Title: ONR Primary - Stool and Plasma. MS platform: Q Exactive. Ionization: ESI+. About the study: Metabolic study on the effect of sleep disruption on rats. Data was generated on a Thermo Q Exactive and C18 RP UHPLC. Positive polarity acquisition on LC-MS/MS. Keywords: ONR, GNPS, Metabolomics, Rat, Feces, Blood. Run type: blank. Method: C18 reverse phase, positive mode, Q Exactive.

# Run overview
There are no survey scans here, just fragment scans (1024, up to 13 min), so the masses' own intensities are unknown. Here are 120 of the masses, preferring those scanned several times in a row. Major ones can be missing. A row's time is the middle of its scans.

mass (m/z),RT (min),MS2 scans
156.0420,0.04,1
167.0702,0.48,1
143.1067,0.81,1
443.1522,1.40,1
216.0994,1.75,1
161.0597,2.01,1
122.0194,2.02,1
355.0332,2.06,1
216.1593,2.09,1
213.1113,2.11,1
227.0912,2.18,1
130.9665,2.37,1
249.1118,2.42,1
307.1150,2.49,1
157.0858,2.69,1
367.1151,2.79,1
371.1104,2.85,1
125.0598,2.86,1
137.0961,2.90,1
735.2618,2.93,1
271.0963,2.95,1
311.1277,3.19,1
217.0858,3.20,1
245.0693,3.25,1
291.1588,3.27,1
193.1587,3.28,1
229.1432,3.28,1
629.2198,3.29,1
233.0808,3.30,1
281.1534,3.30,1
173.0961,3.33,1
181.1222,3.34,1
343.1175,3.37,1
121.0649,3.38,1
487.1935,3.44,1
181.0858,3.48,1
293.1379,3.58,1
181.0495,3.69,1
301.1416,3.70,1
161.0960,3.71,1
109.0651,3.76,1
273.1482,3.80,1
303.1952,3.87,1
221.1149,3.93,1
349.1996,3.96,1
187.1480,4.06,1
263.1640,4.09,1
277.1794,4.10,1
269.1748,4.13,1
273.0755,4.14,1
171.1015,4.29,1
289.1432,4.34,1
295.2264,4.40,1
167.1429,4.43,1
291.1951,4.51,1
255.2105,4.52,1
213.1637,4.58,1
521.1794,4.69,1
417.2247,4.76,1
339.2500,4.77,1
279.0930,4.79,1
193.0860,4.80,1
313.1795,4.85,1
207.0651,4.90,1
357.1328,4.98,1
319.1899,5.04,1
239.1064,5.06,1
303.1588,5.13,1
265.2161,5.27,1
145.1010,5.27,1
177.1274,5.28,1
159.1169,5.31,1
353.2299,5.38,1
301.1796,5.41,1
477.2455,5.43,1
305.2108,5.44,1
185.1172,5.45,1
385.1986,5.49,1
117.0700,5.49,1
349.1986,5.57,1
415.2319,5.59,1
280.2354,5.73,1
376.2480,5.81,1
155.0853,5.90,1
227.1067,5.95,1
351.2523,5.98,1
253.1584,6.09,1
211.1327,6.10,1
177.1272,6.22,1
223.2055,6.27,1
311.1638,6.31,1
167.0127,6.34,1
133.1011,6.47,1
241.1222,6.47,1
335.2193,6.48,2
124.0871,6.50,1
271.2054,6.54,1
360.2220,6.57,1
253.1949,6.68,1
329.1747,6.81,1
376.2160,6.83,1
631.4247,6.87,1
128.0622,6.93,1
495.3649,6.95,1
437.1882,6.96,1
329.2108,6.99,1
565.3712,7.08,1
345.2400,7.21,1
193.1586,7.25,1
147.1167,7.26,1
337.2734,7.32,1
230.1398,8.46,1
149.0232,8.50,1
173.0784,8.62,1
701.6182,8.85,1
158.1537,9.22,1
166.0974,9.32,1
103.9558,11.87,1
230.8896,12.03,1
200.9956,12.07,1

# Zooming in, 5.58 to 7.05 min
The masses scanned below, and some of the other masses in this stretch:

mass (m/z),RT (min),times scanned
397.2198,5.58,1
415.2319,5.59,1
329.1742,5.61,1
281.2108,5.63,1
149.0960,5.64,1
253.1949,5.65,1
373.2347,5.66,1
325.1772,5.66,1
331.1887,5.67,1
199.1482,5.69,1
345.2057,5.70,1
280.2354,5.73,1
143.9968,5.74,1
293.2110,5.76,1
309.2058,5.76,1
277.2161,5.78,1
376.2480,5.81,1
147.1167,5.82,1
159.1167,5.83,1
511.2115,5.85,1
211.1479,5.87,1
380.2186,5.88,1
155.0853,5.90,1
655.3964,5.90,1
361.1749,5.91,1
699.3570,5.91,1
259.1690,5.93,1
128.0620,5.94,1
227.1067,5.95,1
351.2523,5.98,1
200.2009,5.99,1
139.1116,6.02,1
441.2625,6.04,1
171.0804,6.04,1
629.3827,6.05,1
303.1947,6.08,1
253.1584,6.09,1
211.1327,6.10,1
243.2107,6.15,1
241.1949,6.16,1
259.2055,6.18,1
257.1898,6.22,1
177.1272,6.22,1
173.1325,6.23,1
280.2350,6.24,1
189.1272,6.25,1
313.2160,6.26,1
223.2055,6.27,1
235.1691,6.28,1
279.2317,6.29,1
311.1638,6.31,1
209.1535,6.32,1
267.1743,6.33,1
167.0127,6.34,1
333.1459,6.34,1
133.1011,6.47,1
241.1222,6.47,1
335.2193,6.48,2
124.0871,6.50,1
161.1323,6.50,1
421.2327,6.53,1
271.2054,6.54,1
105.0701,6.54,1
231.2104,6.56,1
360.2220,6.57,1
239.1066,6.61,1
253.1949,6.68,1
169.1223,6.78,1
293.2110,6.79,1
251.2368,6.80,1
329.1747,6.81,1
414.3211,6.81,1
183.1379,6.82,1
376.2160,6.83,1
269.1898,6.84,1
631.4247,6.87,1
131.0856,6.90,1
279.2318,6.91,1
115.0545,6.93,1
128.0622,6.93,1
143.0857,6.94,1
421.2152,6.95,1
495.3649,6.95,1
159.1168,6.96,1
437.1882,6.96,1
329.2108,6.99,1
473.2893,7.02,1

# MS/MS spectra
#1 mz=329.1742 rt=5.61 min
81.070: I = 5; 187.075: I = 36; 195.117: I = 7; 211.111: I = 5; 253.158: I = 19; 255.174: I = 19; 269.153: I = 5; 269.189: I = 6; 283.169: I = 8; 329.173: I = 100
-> Neutral losses: CH2O2 to 283.169, C2H4O2 to 269.153, C2H2O3 to 255.174. Low-mass fragments fit 81.070 C6H9+.

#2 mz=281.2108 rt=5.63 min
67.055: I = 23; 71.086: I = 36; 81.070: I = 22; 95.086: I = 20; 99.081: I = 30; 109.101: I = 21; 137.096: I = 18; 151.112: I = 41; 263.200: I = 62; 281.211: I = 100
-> Likely formula C17H28O3 ([M+H]+, ion C17H29O3+).
Fragment ions: 67.055: C5H7+; 71.086: C5H11+; 81.070: C6H9+; 95.086: C7H11+; 99.081: C6H11O+; 109.101: C8H13+; 137.096: C9H13O+; 151.112: C10H15O+; 263.200: C17H27O2+ loss of H2O; 281.211: C17H29O3+ (precursor)
Chance of each structure for C17H28O3 [M+H]+: 5-Pentyl-2-furanoctanoic acid, CCCCCc1ccc(CCCCCCCC(=O)O)o1, p=34%; other, p=66%

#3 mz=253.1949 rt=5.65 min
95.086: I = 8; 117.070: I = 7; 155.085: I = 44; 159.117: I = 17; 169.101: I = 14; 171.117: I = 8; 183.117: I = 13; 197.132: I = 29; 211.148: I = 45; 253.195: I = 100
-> Composition C19H25+; not identified further.
Fragment ions: 95.086: C7H11+; 117.070: C9H9+; 155.085: C12H11+ loss of C7H14; 159.117: C12H15+ loss of C7H10; 169.101: C13H13+ loss of C6H12; 171.117: C13H15+ loss of C6H10; 183.117: C14H15+ loss of C5H10; 197.132: C15H17+ loss of C4H8; 211.148: C16H19+ loss of C3H6; 253.195: C19H25+ (precursor)

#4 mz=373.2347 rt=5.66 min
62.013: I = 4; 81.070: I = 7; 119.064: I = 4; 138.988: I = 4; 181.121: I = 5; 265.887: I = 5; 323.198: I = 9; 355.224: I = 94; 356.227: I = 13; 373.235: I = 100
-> Likely formula C21H34O4 ([M+Na]+, ion C21H34NaO4+).

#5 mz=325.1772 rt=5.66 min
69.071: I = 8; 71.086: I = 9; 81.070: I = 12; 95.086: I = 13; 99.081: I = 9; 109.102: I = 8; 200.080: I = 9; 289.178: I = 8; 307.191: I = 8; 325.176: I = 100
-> Best ion formula, uncertain: C19H26NaO3+.
Fragment ions: 69.071: C5H9+; 71.086: C5H11+; 81.070: C6H9+; 95.086: C7H11+; 99.081: C6H11O+; 109.102: C8H13+; 325.176: C19H26NaO3+ (precursor)
Chance of each structure for C19H26O3 [M+Na]+: formestane, CC12CCC3C(CCC4=C(O)C(=O)CCC43C)C1CCC2=O, p=36%; other, p=64%

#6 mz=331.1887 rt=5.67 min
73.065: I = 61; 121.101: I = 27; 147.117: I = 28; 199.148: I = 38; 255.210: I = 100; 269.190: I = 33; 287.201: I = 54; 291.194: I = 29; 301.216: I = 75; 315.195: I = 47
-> Best ion formula, uncertain: C18H28NaO4+. A better scan would help confirm this.
Fragment ions: 73.065: C4H9O+; 121.101: C9H13+; 147.117: C11H15+; 199.148: C15H19+

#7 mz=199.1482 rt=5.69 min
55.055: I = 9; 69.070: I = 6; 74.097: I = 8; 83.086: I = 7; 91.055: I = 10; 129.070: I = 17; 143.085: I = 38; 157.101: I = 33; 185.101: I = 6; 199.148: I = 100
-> Composition C15H19+; not identified further.
Fragment ions: 55.055: C4H7+; 69.070: C5H9+; 83.086: C6H11+; 91.055: C7H7+; 129.070: C10H9+ loss of C5H10; 143.085: C11H11+ loss of C4H8; 157.101: C12H13+ loss of C3H6; 199.148: C15H19+ (precursor)

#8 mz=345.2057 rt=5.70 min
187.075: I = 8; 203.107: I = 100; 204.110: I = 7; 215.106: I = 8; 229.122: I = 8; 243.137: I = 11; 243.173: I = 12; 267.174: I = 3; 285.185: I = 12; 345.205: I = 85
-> Likely formula C21H28O4 ([M+H]+, ion C21H29O4+). Likely class: Prenol lipids.
Fragment ions: 187.075: C12H11O2+; 203.107: C13H15O2+; 215.106: C14H15O2+; 285.185: C19H25O2+ loss of C2H4O2; 345.205: C21H29O4+ (precursor)
Chance of each structure for C21H28O4 [M+H]+: COC(=O)C1(C)CCCC2(C)c3cc(O)c(C(C)C)cc3C(=O)CC12, p=13%; COC(=O)C1(C)CCCC2(C)c3cc(OC)c(C(C)=O)cc3CCC12, p=10%; COC(=O)C1(C)CCCC2(C)c3ccc(C(C)C)cc3OC(=O)CC12, p=5%; other, p=72%

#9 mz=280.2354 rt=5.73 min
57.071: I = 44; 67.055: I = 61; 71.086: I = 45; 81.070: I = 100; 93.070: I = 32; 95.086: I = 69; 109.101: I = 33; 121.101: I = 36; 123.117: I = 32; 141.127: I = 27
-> Best ion formula, uncertain: C18H31O2+. The selected precursor is its M+1 isotope peak.

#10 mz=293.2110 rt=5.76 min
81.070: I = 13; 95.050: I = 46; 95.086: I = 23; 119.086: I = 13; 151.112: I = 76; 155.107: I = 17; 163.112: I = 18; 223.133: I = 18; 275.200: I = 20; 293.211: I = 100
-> Composition C18H29O3+; not identified further.
Fragment ions: 81.070: C6H9+; 95.050: C6H7O+; 95.086: C7H11+; 119.086: C9H11+; 151.112: C10H15O+; 155.107: C9H15O2+; 163.112: C11H15O+; 223.133: C13H19O3+ loss of C5H10; 275.200: C18H27O2+ loss of H2O; 293.211: C18H29O3+ (precursor)

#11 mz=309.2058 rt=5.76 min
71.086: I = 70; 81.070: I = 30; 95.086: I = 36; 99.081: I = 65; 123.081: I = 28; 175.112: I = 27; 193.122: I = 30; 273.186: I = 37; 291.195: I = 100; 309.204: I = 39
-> Tentatively the lipid FA 18:4;O2 (C18H28O4, [M+H]+).
Fragment ions: 71.086: C5H11+; 81.070: C6H9+; 95.086: C7H11+; 99.081: C6H11O+; 123.081: C8H11O+; 175.112: C12H15O+; 193.122: C12H17O2+; 273.186: C18H25O2+ loss of 2 H2O; 291.195: C18H27O3+ loss of H2O; 309.204: C18H29O4+ (precursor)

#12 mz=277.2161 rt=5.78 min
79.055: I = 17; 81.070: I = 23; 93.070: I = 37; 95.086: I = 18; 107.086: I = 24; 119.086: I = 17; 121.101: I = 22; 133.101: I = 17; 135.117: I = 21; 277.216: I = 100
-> Composition C18H29O2+; not identified further.
Fragment ions: 79.055: C6H7+; 81.070: C6H9+; 93.070: C7H9+; 95.086: C7H11+; 107.086: C8H11+; 119.086: C9H11+; 121.101: C9H13+; 133.101: C10H13+; 135.117: C10H15+; 277.216: C18H29O2+ (precursor)

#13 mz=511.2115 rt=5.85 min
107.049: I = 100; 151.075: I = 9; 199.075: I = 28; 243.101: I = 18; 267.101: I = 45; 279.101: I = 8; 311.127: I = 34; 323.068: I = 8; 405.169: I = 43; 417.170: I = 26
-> Likely formula C32H30O6 ([M+H]+, ion C32H31O6+).
Fragment ions: 107.049: C7H7O+; 151.075: C9H11O2+; 199.075: C13H11O2+; 243.101: C15H15O3+; 417.170: C26H25O5+ loss of C6H6O
Chance of each structure for C32H30O6 [M+H]+: COc1cc(OC)c2c(c1)C1C(c3ccc(O)cc3)c3c(OC)cc(OC)cc3C1C2c1ccc(O)cc1, p=23%; COc1cc(OC)c2c(c1)C1c3c(OC)cc(OC)cc3C(C2c2ccc(O)cc2)C1c1ccc(O)cc1, p=11%; other, p=66%

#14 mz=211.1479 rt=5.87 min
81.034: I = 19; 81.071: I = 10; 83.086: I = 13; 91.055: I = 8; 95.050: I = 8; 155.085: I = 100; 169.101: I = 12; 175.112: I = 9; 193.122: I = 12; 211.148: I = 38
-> Composition C16H19+; not identified further.
Fragment ions: 81.071: C6H9+; 83.086: C6H11+; 91.055: C7H7+; 155.085: C12H11+ loss of C4H8; 169.101: C13H13+ loss of C3H6; 211.148: C16H19+ (precursor)

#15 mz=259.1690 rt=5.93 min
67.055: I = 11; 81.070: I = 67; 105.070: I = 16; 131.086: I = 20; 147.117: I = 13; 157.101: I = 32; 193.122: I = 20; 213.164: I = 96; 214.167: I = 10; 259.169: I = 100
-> Composition C17H23O2+; not identified further.
Fragment ions: 67.055: C5H7+; 81.070: C6H9+; 105.070: C8H9+; 131.086: C10H11+; 147.117: C11H15+; 157.101: C12H13+; 193.122: C12H17O2+ loss of C5H6; 213.164: C16H21+ loss of CH2O2; 259.169: C17H23O2+ (precursor)
Chance of each structure for C17H22O2 [M+H]+: CC1(C(=O)O)CCCC2(C)c3ccccc3CCC12, p=14%; other, p=86%

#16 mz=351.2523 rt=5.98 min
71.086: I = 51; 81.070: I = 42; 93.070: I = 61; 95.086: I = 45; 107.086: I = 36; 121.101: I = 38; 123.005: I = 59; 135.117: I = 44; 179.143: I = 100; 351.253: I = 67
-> Composition C21H35O4+; not identified further.
Fragment ions: 71.086: C5H11+; 81.070: C6H9+; 93.070: C7H9+; 95.086: C7H11+; 107.086: C8H11+; 121.101: C9H13+; 135.117: C10H15+; 179.143: C12H19O+; 351.253: C21H35O4+ (precursor)

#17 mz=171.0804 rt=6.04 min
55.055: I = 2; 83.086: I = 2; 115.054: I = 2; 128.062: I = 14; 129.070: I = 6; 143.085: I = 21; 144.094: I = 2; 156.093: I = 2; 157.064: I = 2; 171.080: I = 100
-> Composition C12H11O+; not identified further.
Fragment ions: 55.055: C4H7+; 115.054: C9H7+ loss of C3H4O; 128.062: C10H8+•; 129.070: C10H9+ loss of C2H2O; 143.085: C11H11+ loss of CO; 157.064: C11H9O+ loss of CH2; 171.080: C12H11O+ (precursor)

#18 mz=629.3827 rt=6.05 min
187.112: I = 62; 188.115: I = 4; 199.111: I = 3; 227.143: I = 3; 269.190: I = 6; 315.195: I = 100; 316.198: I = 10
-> Composition C40H53O6+; not identified further.
Fragment ions: 187.112: C13H15O+; 269.190: C19H25O+; 315.195: C20H27O3+

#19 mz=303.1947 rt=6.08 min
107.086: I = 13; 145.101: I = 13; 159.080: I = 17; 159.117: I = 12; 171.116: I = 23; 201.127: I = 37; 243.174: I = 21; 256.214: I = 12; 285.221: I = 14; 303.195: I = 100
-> Composition C19H27O3+; not identified further.
Fragment ions: 107.086: C8H11+; 145.101: C11H13+; 159.080: C11H11O+; 159.117: C12H15+; 171.116: C13H15+; 201.127: C14H17O+; 303.195: C19H27O3+ (precursor)

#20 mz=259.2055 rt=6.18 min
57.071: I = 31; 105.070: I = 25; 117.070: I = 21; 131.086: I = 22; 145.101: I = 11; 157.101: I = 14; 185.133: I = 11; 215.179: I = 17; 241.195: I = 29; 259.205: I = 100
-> Composition C18H27O+; not identified further.
Fragment ions: 57.071: C4H9+; 105.070: C8H9+; 117.070: C9H9+; 131.086: C10H11+; 145.101: C11H13+; 157.101: C12H13+; 185.133: C14H17+ loss of C4H10O; 215.179: C16H23+ loss of C2H4O; 259.205: C18H27O+ (precursor)

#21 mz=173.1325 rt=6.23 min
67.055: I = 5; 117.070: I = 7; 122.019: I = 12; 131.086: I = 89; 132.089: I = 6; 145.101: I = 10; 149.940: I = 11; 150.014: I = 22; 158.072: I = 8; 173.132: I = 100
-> Composition C13H17+; not identified further.
Fragment ions: 67.055: C5H7+; 117.070: C9H9+ loss of C4H8; 131.086: C10H11+ loss of C3H6; 145.101: C11H13+ loss of C2H4; 173.132: C13H17+ (precursor)
Chance of each structure: 1,4,4-trimethyl-2,3-dihydronaphthalen-1-ol, CC1(C)CCC(C)(O)c2ccccc21 as [M+H-H2O]+, p=17%; 1,1,6-Trimethyl-1,2-dihydronaphthalene, Cc1ccc2c(c1)C=CCC2(C)C as [M+H]+, p=6%; 2-(5,6,7,8-tetrahydronaphthalen-2-yl)propan-2-ol, CC(C)(O)c1ccc2c(c1)CCCC2 as [M+H-H2O]+, p=5%; other, p=72%

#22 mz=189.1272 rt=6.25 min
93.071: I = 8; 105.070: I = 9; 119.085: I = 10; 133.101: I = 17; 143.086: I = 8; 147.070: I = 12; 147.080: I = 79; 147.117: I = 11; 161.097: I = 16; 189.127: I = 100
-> Composition C13H17O+; not identified further.
Fragment ions: 93.071: C7H9+ loss of C6H8O; 105.070: C8H9+ loss of C5H8O; 119.085: C9H11+ loss of C4H6O; 133.101: C10H13+ loss of C3H4O; 143.086: C11H11+ loss of C2H6O; 147.080: C10H11O+ loss of C3H6; 147.117: C11H15+ loss of C2H2O; 161.097: C11H13O+ loss of C2H4; 189.127: C13H17O+ (precursor)

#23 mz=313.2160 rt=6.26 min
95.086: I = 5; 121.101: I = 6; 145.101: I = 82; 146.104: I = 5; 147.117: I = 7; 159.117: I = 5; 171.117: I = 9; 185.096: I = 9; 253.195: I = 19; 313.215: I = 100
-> Composition C21H29O2+; not identified further.
Fragment ions: 95.086: C7H11+; 121.101: C9H13+; 145.101: C11H13+; 147.117: C11H15+; 159.117: C12H15+; 171.117: C13H15+; 185.096: C13H13O+; 253.195: C19H25+ loss of C2H4O2; 313.215: C21H29O2+ (precursor)

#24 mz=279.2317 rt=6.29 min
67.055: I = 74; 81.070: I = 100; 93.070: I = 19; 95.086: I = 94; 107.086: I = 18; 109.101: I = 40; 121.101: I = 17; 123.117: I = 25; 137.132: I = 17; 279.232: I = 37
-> Composition C18H31O2+; not identified further. Likely class: Fatty Acyls.
Fragment ions: 67.055: C5H7+; 81.070: C6H9+; 93.070: C7H9+; 95.086: C7H11+; 107.086: C8H11+; 109.101: C8H13+; 121.101: C9H13+; 123.117: C9H15+; 137.132: C10H17+; 279.232: C18H31O2+ (precursor)

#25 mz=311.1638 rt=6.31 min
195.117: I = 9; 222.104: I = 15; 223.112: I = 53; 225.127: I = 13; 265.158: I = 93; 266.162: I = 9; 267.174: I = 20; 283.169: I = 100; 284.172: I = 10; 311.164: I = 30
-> Composition C20H23O3+; not identified further.
Fragment ions: 195.117: C15H15+; 222.104: C16H14O+•; 223.112: C16H15O+ loss of C4H8O2; 225.127: C16H17O+ loss of C4H6O2; 265.158: C19H21O+ loss of CH2O2; 267.174: C19H23O+ loss of CO2; 283.169: C19H23O2+ loss of CO; 311.164: C20H23O3+ (precursor)

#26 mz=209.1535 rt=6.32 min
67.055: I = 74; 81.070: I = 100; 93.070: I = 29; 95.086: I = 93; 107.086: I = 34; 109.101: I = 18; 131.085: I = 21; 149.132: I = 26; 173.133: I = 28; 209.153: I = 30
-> Composition C13H21O2+; not identified further.
Fragment ions: 67.055: C5H7+; 81.070: C6H9+; 93.070: C7H9+; 95.086: C7H11+; 107.086: C8H11+; 109.101: C8H13+; 131.085: C10H11+; 149.132: C11H17+ loss of C2H4O2; 173.133: C13H17+ loss of 2 H2O; 209.153: C13H21O2+ (precursor)

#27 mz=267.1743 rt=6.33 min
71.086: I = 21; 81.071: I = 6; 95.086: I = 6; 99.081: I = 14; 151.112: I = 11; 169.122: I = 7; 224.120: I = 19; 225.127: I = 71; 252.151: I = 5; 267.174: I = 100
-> Composition C19H23O+; not identified further.
Fragment ions: 71.086: C5H11+; 81.071: C6H9+; 95.086: C7H11+; 99.081: C6H11O+; 151.112: C10H15O+; 224.120: C16H16O+•; 225.127: C16H17O+ loss of C3H6; 267.174: C19H23O+ (precursor)

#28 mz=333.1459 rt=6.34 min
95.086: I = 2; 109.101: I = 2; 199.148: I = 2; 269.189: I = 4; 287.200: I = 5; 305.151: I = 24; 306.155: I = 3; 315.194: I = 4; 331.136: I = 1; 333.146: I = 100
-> Composition C20H22NaO3+; not identified further. Another ion of the same compound would help confirm this.
Fragment ions: 95.086: C7H11+; 109.101: C8H13+; 199.148: C15H19+; 305.151: C19H22NaO2+ loss of CO; 333.146: C20H22NaO3+ (precursor)

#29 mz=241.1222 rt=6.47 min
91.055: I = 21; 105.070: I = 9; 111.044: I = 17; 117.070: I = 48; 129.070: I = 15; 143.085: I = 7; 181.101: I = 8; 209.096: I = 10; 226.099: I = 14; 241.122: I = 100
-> Composition C16H17O2+; not identified further.
Fragment ions: 91.055: C7H7+; 105.070: C8H9+; 111.044: C6H7O2+; 117.070: C9H9+; 129.070: C10H9+; 143.085: C11H11+ loss of C5H6O2; 181.101: C14H13+ loss of C2H4O2; 209.096: C15H13O+ loss of CH4O; 226.099: C15H14O2+•; 241.122: C16H17O2+ (precursor)

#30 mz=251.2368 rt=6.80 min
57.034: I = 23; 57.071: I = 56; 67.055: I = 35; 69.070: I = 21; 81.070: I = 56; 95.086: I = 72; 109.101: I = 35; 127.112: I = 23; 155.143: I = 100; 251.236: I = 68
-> Likely formula C17H30O ([M+H]+, ion C17H31O+).
Fragment ions: 57.034: C3H5O+; 57.071: C4H9+; 67.055: C5H7+; 69.070: C5H9+; 81.070: C6H9+; 95.086: C7H11+; 109.101: C8H13+; 127.112: C8H15O+; 155.143: C10H19O+ loss of C7H12; 251.236: C17H31O+ (precursor)
Chance of each structure for C17H30O [M+H]+: CCCCCCCCC(=O)C=CC1CCCCC1 (in silico), p=11%; other, p=89%

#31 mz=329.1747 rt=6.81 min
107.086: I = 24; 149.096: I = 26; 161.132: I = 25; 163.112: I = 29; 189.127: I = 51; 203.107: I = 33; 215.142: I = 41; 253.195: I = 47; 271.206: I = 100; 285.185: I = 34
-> Composition C20H25O4+; not identified further.
Fragment ions: 107.086: C8H11+; 149.096: C10H13O+; 161.132: C12H17+; 163.112: C11H15O+; 189.127: C13H17O+; 203.107: C13H15O2+; 285.185: C19H25O2+ loss of CO2

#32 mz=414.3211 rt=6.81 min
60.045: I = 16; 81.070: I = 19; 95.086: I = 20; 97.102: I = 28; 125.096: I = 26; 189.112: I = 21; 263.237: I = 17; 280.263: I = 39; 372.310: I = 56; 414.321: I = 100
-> Best ion formula, uncertain: C23H44NO5+.
Fragment ions: 60.045: C2H6NO+; 81.070: C6H9+; 95.086: C7H11+; 97.102: C7H13+; 125.096: C8H13O+; 189.112: C9H17O4+; 263.237: C18H31O+; 280.263: C18H34NO+; 414.321: C23H44NO5+ (precursor)

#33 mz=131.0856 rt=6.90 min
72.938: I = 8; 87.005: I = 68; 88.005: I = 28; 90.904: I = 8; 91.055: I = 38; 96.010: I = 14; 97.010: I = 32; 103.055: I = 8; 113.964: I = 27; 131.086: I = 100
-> Best ion formula, uncertain: C10H11+. Some main peaks are unassigned, so the spectrum may be mixed.

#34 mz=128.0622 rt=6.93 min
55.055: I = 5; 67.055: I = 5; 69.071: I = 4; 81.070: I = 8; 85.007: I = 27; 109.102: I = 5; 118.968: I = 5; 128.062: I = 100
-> No annotation.

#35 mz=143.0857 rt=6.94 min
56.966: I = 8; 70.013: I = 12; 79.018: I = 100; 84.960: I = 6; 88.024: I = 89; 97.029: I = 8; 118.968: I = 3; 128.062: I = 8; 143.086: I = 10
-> Best ion formula, uncertain: C11H11+. May be an in-source fragment. Some main peaks are unassigned, so the spectrum may be mixed.

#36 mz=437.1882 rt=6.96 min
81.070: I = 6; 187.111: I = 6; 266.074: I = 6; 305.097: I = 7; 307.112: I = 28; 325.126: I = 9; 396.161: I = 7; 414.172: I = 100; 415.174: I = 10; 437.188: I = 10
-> Low-mass fragments fit 81.070 C6H9+.

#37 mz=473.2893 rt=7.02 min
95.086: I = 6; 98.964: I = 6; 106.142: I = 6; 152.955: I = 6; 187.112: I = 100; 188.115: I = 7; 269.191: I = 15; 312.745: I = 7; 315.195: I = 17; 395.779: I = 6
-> Best ion formula, uncertain: C28H41O6+. A better scan would help confirm this.
Fragment ions: 95.086: C7H11+; 187.112: C13H15O+; 269.191: C19H25O+
Chance of each structure for C28H40O6 [M+H]+: CCC(C)C(=O)C(C)C1=CC(=O)C2=C(OC3(C)CCC4OC(C)(C)C(O)CCC4(C)C3C2)C1=O, p=8%; Cochlioquinone b, CCC(C)C(=O)C(C)C1=CC(=O)C2=C(OC3(C)CCC4OC(C(C)(C)O)CCC4(C)C3C2)C1=O, p=7%; other, p=85%

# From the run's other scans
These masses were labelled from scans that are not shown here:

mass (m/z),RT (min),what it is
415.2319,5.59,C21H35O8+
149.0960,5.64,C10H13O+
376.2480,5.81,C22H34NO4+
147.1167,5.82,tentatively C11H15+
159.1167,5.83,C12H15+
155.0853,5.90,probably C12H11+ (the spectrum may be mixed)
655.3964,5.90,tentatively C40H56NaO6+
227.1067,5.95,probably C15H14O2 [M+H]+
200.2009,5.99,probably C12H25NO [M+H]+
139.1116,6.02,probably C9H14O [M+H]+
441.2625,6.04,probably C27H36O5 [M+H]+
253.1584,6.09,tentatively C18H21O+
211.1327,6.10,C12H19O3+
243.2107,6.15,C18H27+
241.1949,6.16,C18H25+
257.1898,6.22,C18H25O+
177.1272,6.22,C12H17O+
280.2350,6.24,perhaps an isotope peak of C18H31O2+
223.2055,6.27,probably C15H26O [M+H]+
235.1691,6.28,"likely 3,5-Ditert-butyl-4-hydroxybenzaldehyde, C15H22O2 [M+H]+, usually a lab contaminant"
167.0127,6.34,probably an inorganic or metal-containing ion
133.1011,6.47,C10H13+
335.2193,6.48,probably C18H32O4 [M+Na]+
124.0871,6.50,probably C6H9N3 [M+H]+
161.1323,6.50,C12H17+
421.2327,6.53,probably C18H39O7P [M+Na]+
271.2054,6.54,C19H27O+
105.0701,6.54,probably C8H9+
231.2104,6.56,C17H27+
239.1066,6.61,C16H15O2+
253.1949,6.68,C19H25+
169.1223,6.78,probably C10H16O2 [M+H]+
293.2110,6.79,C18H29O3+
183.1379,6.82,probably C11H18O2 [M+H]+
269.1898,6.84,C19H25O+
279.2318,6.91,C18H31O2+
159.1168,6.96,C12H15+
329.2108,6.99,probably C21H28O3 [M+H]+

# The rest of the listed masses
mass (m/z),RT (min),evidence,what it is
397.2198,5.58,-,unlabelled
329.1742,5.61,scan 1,unlabelled
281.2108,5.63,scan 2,probably C17H28O3 [M+H]+
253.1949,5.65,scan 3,C19H25+
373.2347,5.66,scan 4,probably C21H34O4 [M+Na]+
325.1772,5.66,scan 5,tentatively C19H26NaO3+
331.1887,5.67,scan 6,tentatively C18H28NaO4+
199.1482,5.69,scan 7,C15H19+
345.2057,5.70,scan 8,probably C21H28O4 [M+H]+
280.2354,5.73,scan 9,perhaps an isotope peak of C18H31O2+
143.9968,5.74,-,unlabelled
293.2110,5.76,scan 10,C18H29O3+
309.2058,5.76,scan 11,"tentatively FA 18:4;O2, C18H28O4 [M+H]+"
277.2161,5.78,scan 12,C18H29O2+
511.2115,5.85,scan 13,probably C32H30O6 [M+H]+
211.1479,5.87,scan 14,C16H19+
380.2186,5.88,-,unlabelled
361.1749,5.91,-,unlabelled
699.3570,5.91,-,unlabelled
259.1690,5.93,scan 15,C17H23O2+
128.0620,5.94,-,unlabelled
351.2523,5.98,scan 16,C21H35O4+
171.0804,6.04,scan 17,C12H11O+
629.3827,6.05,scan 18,C40H53O6+
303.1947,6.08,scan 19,C19H27O3+
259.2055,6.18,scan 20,C18H27O+
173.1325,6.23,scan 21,C13H17+
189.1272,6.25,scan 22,C13H17O+
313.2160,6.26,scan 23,C21H29O2+
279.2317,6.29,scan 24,C18H31O2+
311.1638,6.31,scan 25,C20H23O3+
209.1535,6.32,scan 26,C13H21O2+
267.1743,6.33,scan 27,C19H23O+
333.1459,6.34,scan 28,probably C20H22NaO3+
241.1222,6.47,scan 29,C16H17O2+
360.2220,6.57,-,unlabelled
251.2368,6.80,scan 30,probably C17H30O [M+H]+
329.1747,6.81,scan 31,C20H25O4+
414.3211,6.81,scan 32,tentatively C23H44NO5+
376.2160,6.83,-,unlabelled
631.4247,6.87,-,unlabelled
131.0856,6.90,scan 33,tentatively C10H11+ (the spectrum may be mixed)
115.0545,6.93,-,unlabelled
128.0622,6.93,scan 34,unlabelled
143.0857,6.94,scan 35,tentatively C11H11+ (the spectrum may be mixed)
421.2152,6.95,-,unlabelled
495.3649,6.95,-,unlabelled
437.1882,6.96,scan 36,unlabelled
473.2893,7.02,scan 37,tentatively C28H41O6+